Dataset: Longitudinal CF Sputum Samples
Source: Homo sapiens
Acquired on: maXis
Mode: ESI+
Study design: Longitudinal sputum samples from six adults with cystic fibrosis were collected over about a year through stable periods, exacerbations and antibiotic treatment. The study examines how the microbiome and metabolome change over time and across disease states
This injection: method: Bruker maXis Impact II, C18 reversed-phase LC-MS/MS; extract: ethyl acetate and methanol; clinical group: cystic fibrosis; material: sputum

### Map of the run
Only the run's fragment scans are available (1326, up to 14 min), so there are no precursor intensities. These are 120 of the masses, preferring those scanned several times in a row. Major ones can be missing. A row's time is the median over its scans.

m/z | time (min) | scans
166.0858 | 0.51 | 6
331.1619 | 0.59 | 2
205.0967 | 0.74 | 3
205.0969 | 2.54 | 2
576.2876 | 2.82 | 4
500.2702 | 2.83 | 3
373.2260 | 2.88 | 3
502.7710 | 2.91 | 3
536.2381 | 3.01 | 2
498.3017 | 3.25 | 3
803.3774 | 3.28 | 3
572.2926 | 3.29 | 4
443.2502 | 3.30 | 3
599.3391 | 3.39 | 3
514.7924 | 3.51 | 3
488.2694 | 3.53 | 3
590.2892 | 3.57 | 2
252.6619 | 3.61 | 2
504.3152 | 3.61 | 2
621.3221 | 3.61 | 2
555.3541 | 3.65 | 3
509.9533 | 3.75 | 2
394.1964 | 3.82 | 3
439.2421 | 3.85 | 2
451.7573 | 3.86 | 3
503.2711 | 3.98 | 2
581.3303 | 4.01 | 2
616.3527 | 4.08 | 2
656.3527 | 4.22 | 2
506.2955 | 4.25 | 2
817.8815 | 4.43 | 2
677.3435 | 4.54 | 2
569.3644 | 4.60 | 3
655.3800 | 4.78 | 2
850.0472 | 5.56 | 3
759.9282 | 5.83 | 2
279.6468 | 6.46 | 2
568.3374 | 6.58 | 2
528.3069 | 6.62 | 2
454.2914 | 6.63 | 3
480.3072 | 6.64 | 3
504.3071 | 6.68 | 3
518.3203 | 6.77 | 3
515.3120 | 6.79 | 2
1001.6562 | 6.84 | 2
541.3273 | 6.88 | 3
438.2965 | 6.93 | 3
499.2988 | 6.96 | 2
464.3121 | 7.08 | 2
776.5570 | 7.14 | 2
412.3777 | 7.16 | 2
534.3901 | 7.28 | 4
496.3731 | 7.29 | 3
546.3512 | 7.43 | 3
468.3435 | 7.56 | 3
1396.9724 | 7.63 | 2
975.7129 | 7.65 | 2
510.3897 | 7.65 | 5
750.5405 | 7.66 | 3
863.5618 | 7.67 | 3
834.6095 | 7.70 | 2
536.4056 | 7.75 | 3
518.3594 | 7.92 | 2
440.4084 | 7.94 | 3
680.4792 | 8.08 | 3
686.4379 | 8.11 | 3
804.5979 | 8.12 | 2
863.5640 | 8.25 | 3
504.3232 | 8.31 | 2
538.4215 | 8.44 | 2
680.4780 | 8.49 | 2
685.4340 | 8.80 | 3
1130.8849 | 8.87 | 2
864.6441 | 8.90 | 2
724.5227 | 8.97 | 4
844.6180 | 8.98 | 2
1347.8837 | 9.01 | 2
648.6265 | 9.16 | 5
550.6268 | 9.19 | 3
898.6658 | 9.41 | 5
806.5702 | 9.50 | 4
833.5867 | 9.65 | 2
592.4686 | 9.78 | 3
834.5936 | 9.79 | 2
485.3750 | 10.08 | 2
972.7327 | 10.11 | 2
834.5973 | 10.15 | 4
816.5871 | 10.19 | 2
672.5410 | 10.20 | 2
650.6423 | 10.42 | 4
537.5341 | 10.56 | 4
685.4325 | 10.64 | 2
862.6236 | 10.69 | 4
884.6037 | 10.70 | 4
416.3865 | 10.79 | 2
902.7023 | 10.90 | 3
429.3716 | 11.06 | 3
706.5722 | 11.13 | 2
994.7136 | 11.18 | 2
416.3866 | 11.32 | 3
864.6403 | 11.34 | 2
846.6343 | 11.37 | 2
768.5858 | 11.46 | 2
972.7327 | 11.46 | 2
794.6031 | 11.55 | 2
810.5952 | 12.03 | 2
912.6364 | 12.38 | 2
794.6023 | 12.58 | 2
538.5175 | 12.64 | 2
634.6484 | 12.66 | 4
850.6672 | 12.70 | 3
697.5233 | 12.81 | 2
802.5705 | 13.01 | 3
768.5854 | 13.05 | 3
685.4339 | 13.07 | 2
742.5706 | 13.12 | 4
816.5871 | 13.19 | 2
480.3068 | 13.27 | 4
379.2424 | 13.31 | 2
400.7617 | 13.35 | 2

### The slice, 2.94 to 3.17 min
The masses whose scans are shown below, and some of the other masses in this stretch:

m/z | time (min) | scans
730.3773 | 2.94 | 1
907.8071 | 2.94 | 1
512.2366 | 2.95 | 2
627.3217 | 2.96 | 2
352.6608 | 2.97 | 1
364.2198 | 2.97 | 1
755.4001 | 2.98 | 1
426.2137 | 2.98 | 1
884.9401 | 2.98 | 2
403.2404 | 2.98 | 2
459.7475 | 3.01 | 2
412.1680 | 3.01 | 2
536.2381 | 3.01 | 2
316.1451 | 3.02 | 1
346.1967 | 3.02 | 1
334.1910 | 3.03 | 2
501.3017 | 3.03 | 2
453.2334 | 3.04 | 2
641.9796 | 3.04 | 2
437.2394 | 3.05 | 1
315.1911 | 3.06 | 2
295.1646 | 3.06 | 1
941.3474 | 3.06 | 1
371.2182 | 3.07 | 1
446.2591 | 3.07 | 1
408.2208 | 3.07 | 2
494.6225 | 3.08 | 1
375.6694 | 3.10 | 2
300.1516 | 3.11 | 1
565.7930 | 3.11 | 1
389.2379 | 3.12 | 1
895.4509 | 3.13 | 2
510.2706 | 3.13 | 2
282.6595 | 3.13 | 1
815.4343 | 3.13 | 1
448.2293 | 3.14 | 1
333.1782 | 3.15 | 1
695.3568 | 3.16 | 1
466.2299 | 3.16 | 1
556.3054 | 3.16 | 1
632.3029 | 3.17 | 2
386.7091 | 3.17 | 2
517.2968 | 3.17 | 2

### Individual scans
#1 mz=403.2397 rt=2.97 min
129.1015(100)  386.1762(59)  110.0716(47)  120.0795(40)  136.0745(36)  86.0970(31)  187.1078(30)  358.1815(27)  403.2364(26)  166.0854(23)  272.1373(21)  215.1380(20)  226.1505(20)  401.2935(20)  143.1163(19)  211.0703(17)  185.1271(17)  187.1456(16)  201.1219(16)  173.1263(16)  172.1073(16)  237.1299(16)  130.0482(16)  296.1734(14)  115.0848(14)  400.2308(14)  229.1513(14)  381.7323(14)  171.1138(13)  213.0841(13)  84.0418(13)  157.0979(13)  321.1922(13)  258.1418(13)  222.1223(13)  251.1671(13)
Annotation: Precursor loses C2H7N to 358.1815. Fragments with one fitting formula: 172.1073 C7H14N3O2+.

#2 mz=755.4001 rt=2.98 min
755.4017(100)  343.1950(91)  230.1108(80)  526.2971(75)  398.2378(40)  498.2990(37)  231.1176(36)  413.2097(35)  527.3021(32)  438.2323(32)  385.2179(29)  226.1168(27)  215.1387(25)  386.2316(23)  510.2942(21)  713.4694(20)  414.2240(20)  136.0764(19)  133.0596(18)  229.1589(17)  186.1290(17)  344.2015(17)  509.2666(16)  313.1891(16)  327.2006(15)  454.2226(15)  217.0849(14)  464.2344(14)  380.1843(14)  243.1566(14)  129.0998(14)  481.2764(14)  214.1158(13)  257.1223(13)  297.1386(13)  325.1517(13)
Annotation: C41H52FN8O5+ fits the precursor's mass; [M+H]+ of C41H51FN8O5. Structure not assigned.
Fragment ions:
- 133.0596 C4H9N2O3+
- 136.0764 C5H11FNO2+
- 186.1290 C10H17FNO+
- 214.1158 C7H14N6O2+•
- 215.1387 C10H19N2O3+
- 217.0849 C13H13O3+
- 226.1168 C8H14N6O2+•
- 230.1108 C7H14N6O3+•
- 231.1176 C15H16FO+
- 257.1223 C8H15N7O3+•
- 398.2378 C18H32N5O5+
- 438.2323 C29H29FN3+
- 755.4017 precursor

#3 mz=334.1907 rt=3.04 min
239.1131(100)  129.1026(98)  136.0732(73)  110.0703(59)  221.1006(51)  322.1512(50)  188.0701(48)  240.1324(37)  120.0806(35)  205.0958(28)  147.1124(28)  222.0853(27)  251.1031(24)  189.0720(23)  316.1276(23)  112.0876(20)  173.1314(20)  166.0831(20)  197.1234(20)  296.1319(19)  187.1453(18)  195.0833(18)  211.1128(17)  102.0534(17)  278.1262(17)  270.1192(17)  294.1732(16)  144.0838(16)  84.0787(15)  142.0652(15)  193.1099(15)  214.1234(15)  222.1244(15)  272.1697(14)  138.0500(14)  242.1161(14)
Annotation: Fragments with one fitting formula: 173.1314 C13H17+, 147.1124 C6H15N2O2+, 142.0652 C10H8N+, 129.1026 C6H13N2O+, 120.0806 C8H10N+, 110.0703 C5H8N3+.

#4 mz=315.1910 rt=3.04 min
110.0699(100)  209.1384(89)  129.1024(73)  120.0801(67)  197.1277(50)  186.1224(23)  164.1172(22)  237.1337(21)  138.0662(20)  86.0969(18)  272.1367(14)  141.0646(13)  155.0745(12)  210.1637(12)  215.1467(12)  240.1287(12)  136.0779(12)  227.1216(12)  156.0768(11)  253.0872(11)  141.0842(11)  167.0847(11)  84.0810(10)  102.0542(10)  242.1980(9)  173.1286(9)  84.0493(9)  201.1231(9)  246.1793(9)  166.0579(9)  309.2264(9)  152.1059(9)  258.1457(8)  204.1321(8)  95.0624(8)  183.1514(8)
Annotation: Best ion formula, uncertain: C15H27N2O5+. This scan alone may not settle the call. Confidence 0.72.
Fragment ions:
- 84.0810 C5H10N+
- 86.0969 C5H12N+
- 102.0542 C4H8NO2+
- 120.0801 C8H10N+
- 129.1024 C6H13N2O+
- 138.0662 C8H10O2+•
- 141.0646 C6H9N2O2+
- 152.1059 C9H14NO+
- 167.0847 C13H11+
- 173.1286 C8H17N2O2+
- 197.1277 C10H17N2O2+
- 201.1231 C9H17N2O3+
- 209.1384 C9H21O5+
- 272.1367 C12H20N2O5+•

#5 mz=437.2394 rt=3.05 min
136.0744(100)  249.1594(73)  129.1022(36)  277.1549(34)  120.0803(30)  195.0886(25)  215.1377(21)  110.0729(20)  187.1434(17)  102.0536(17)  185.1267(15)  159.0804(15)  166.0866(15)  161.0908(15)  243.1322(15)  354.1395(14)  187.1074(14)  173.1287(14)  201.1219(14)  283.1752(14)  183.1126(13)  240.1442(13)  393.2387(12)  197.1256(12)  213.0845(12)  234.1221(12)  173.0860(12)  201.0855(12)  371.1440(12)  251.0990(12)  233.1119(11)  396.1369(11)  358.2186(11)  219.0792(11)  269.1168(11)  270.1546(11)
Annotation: Fragments with one fitting formula: 129.1022 C6H13N2O+, 120.0803 C8H10N+.

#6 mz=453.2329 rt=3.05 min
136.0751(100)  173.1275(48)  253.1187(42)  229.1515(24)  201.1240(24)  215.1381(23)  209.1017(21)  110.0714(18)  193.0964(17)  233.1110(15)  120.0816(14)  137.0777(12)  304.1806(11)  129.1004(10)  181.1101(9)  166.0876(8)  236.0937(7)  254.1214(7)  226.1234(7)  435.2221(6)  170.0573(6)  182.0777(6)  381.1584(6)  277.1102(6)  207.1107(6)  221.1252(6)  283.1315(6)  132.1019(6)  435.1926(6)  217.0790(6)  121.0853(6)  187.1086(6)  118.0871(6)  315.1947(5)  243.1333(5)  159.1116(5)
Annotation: [M+H]+ of C21H32N4O7; a weak lead is CC(C)CC(NC(=O)C(N)CO)C(=O)NC(Cc1ccc(O)cc1)C(=O)NC(C)C(=O)O or something close to it. Confidence 0.52. Class: Polypeptides. This scan alone may not settle the call.
Chance of each structure for C21H32N4O7 [M+H]+:
- CC(C)CC(NC(=O)C(N)CO)C(=O)NC(Cc1ccc(O)cc1)C(=O)NC(C)C(=O)O (13%)
- CCC(C)C(NC(=O)C(N)CO)C(=O)NC(Cc1ccc(O)cc1)C(=O)NC(C)C(=O)O (in silico) (3%)
- none of these (84%)
Fragment ions:
- 110.0714 C5H8N3+
- 132.1019 C6H14NO2+
- 136.0751 C8H10NO+
- 159.1116 C7H15N2O2+
- 173.1275 C8H17N2O2+
- 193.0964 C10H13N2O2+
- 209.1017 C8H17O6+
- 215.1381 C10H19N2O3+
- 243.1333 C11H19N2O4+
- 253.1187 C12H17N2O4+
- 283.1315 C18H19O3+
- 304.1806 C20H22N3+
- 435.2221 C21H31N4O6+

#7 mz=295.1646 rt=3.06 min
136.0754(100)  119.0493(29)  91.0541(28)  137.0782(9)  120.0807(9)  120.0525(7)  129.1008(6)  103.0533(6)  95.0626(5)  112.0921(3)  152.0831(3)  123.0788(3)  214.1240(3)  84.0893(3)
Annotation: [M+H]+ of C15H22N2O4; probably H-Tyr-Leu-OH, CC(C)CC(NC(=O)C(N)Cc1ccc(O)cc1)C(=O)O or a near isomer. Confidence 0.90.
Chance of each structure for C15H22N2O4 [M+H]+:
- H-Tyr-Leu-OH, CC(C)CC(NC(=O)C(N)Cc1ccc(O)cc1)C(=O)O (38%)
- H-Tyr-Ile-OH, CCC(C)C(NC(=O)C(N)Cc1ccc(O)cc1)C(=O)O (9%)
- none of these (53%)
Fragment ions:
- 91.0541 C7H7+
- 103.0533 C8H7+
- 119.0493 C8H7O+
- 120.0807 C8H10N+
- 136.0754 C8H10NO+

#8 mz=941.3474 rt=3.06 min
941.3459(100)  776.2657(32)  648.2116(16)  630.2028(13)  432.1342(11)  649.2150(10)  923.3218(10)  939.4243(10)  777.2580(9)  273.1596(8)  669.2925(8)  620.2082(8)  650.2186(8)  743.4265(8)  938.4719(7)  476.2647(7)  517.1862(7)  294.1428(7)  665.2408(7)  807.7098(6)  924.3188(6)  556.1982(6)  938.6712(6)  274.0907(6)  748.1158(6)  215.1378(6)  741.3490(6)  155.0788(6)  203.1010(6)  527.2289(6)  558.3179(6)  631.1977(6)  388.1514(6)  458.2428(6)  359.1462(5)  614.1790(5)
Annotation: Precursor loses NH3 to 924.3188.

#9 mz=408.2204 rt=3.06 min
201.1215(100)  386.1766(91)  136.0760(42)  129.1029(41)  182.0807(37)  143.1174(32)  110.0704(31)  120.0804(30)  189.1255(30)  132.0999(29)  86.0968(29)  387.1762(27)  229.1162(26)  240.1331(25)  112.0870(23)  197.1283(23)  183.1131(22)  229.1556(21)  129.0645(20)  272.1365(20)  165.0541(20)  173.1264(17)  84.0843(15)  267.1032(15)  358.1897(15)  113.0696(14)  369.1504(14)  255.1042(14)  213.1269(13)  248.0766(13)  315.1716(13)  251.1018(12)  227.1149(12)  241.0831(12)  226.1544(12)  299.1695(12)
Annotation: Fragments with one fitting formula: 143.1174 C7H15N2O+, 136.0760 C8H10NO+, 120.0804 C8H10N+, 110.0704 C5H8N3+, 86.0968 C5H12N+.

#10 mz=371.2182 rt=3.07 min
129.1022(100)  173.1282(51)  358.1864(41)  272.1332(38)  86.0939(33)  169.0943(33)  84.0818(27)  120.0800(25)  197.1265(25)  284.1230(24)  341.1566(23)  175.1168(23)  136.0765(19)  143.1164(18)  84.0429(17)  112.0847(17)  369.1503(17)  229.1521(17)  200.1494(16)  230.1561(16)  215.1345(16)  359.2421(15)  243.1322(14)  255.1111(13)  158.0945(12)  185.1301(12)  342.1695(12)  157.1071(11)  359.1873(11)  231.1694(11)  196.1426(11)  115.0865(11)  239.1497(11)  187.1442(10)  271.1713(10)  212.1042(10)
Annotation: Fragments with one fitting formula: 173.1282 C8H17N2O2+, 129.1022 C6H13N2O+, 120.0800 C8H10N+, 115.0865 C5H11N2O+.

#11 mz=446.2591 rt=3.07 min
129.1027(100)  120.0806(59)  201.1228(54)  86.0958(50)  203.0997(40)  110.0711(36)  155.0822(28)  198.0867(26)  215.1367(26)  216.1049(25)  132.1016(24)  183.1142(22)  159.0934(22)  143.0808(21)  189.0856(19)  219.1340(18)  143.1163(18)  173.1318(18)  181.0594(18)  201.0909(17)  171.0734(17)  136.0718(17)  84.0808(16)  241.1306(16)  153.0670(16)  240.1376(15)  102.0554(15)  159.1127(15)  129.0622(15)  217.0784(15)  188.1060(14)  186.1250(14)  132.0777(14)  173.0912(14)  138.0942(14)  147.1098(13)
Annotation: Fragments with one fitting formula: 173.1318 C13H17+, 173.0912 C7H13N2O3+, 159.1127 C7H15N2O2+, 143.0808 C6H11N2O2+, 132.1016 C6H14NO2+, 120.0806 C8H10N+, 110.0711 C5H8N3+, 86.0958 C5H12N+, 84.0808 C5H10N+.

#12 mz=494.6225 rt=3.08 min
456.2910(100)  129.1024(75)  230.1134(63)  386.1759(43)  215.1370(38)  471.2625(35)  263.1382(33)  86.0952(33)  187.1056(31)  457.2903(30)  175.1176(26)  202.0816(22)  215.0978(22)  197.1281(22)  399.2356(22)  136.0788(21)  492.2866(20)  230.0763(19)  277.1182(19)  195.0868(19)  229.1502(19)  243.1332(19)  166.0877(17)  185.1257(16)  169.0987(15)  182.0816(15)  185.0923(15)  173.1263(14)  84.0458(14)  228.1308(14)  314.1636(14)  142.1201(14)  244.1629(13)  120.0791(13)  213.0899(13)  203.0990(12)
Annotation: Fragments with one fitting formula: 129.1024 C6H13N2O+.

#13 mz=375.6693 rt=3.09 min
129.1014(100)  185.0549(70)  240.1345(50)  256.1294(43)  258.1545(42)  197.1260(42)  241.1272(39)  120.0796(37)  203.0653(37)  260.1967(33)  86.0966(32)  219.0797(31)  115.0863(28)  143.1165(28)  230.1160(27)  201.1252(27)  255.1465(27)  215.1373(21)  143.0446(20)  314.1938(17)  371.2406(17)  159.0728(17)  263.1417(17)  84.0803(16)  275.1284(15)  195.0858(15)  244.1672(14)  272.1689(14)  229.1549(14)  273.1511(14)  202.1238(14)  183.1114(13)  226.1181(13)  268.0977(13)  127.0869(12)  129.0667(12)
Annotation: Fragments with one fitting formula: 143.0446 C5H7N2O3+, 127.0869 C6H11N2O+, 115.0863 C5H11N2O+, 86.0966 C5H12N+, 84.0803 C5H10N+.

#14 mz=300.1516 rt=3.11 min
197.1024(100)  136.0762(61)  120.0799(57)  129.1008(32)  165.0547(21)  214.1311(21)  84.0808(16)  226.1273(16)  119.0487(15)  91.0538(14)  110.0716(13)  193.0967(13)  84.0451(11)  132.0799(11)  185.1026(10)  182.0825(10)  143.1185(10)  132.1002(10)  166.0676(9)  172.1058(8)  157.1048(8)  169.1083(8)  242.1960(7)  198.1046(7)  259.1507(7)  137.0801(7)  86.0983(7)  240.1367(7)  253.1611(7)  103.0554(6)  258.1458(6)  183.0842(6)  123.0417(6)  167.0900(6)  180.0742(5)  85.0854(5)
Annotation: Fragments with one fitting formula: 132.0799 C9H10N+, 120.0799 C8H10N+, 91.0538 C7H7+, 84.0808 C5H10N+.

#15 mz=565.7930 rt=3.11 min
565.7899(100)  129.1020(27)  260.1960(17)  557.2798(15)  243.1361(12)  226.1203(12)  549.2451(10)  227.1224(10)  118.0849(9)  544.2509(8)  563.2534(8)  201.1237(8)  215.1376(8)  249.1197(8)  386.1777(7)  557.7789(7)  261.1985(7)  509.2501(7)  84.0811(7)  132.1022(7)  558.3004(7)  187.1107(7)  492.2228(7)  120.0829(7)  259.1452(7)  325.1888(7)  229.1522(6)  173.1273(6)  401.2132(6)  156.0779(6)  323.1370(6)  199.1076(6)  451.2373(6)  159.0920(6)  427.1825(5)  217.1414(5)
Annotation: Fragments with one fitting formula: 159.0920 C10H11N2+, 132.1022 C6H14NO2+, 129.1020 C6H13N2O+, 84.0811 C5H10N+.

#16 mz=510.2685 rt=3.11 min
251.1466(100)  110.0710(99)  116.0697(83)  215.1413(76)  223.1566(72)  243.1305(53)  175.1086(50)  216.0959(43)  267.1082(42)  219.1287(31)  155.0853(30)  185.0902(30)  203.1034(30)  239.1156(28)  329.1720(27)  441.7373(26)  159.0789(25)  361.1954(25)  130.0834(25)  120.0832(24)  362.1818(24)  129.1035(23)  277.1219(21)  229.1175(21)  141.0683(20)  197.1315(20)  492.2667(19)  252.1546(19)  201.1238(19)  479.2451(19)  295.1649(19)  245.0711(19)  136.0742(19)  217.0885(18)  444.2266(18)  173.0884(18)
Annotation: Fragments with one fitting formula: 155.0853 C12H11+, 116.0697 C5H10NO2+, 110.0710 C5H8N3+.

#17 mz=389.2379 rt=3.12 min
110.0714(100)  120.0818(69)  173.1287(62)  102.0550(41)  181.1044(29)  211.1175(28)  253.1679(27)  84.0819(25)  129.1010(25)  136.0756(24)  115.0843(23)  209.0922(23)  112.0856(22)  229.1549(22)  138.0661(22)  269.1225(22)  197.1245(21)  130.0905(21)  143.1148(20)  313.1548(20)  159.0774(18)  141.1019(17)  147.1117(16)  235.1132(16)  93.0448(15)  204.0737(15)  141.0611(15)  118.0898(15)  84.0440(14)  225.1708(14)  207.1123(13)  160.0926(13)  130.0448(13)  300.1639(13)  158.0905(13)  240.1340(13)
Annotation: Best ion formula, uncertain: C17H33N4O6+. Another ion of the same compound would help confirm this. Confidence 0.71.
Fragment ions:
- 84.0440 C4H6NO+
- 93.0448 C5H5N2+
- 102.0550 C4H8NO2+
- 110.0714 C5H8N3+
- 129.1010 C6H13N2O+
- 136.0756 C8H10NO+
- 138.0661 C6H8N3O+
- 141.1019 C7H13N2O+
- 147.1117 C6H15N2O2+
- 173.1287 C8H17N2O2+
- 197.1245 C5H17N4O4+
- 207.1123 C11H15N2O2+
- 209.0922 C10H13N2O3+
- 225.1708 C11H21N4O+
- 229.1549 C11H21N2O3+
- 240.1340 C11H18N3O3+

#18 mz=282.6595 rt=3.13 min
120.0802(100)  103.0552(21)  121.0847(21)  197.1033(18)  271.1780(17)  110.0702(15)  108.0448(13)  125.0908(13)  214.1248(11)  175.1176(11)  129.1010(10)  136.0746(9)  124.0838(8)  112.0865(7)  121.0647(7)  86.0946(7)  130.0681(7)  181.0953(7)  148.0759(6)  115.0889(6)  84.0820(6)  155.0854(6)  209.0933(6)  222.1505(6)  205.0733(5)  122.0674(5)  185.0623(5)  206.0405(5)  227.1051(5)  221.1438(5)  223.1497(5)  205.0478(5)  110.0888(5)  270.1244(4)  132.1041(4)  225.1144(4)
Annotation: No annotation.

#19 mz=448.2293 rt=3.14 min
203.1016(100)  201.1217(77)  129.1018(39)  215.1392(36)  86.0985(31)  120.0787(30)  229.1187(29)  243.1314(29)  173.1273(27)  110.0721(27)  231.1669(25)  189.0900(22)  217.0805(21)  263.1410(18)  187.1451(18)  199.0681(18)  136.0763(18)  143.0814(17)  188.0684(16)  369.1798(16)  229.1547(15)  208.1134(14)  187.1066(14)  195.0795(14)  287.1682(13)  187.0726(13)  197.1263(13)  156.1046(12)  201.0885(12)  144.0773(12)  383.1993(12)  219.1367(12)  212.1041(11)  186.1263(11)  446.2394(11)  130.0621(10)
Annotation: Fragments with one fitting formula: 143.0814 C6H11N2O2+, 129.1018 C6H13N2O+.

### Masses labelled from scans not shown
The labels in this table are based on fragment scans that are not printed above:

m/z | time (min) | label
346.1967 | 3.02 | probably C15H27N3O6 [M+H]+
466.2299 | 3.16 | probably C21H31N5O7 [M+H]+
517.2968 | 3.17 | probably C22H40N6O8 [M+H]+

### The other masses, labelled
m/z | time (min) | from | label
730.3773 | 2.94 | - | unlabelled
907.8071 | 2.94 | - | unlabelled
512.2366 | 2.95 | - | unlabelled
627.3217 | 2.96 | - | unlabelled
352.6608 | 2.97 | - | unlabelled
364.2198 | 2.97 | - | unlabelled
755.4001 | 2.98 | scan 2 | probably C41H51FN8O5 [M+H]+
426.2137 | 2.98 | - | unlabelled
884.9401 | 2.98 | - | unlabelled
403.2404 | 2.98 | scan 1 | unlabelled
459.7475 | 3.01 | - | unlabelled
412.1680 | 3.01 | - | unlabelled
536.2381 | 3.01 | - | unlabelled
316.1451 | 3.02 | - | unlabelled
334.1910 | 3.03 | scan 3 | unlabelled
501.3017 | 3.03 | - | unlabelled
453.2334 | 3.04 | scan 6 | tentatively CC(C)CC(NC(=O)C(N)CO)C(=O)NC(Cc1ccc(O)cc1)C(=O)NC(C)C(=O)O or an isomer, C21H32N4O7 [M+H]+
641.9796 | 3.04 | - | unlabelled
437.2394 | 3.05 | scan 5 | unlabelled
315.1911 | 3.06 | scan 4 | tentatively C15H27N2O5+
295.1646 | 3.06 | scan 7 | likely H-Tyr-Leu-OH or an isomer, C15H22N2O4 [M+H]+
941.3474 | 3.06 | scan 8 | unlabelled
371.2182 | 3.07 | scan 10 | unlabelled
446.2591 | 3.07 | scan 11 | unlabelled
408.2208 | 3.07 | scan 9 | unlabelled
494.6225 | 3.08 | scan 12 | unlabelled
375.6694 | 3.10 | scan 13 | unlabelled
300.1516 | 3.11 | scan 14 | unlabelled
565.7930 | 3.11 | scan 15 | unlabelled
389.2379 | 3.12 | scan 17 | tentatively C17H33N4O6+
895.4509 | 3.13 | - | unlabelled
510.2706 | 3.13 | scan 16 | unlabelled
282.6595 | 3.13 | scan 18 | unlabelled
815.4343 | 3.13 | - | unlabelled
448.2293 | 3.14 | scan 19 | unlabelled
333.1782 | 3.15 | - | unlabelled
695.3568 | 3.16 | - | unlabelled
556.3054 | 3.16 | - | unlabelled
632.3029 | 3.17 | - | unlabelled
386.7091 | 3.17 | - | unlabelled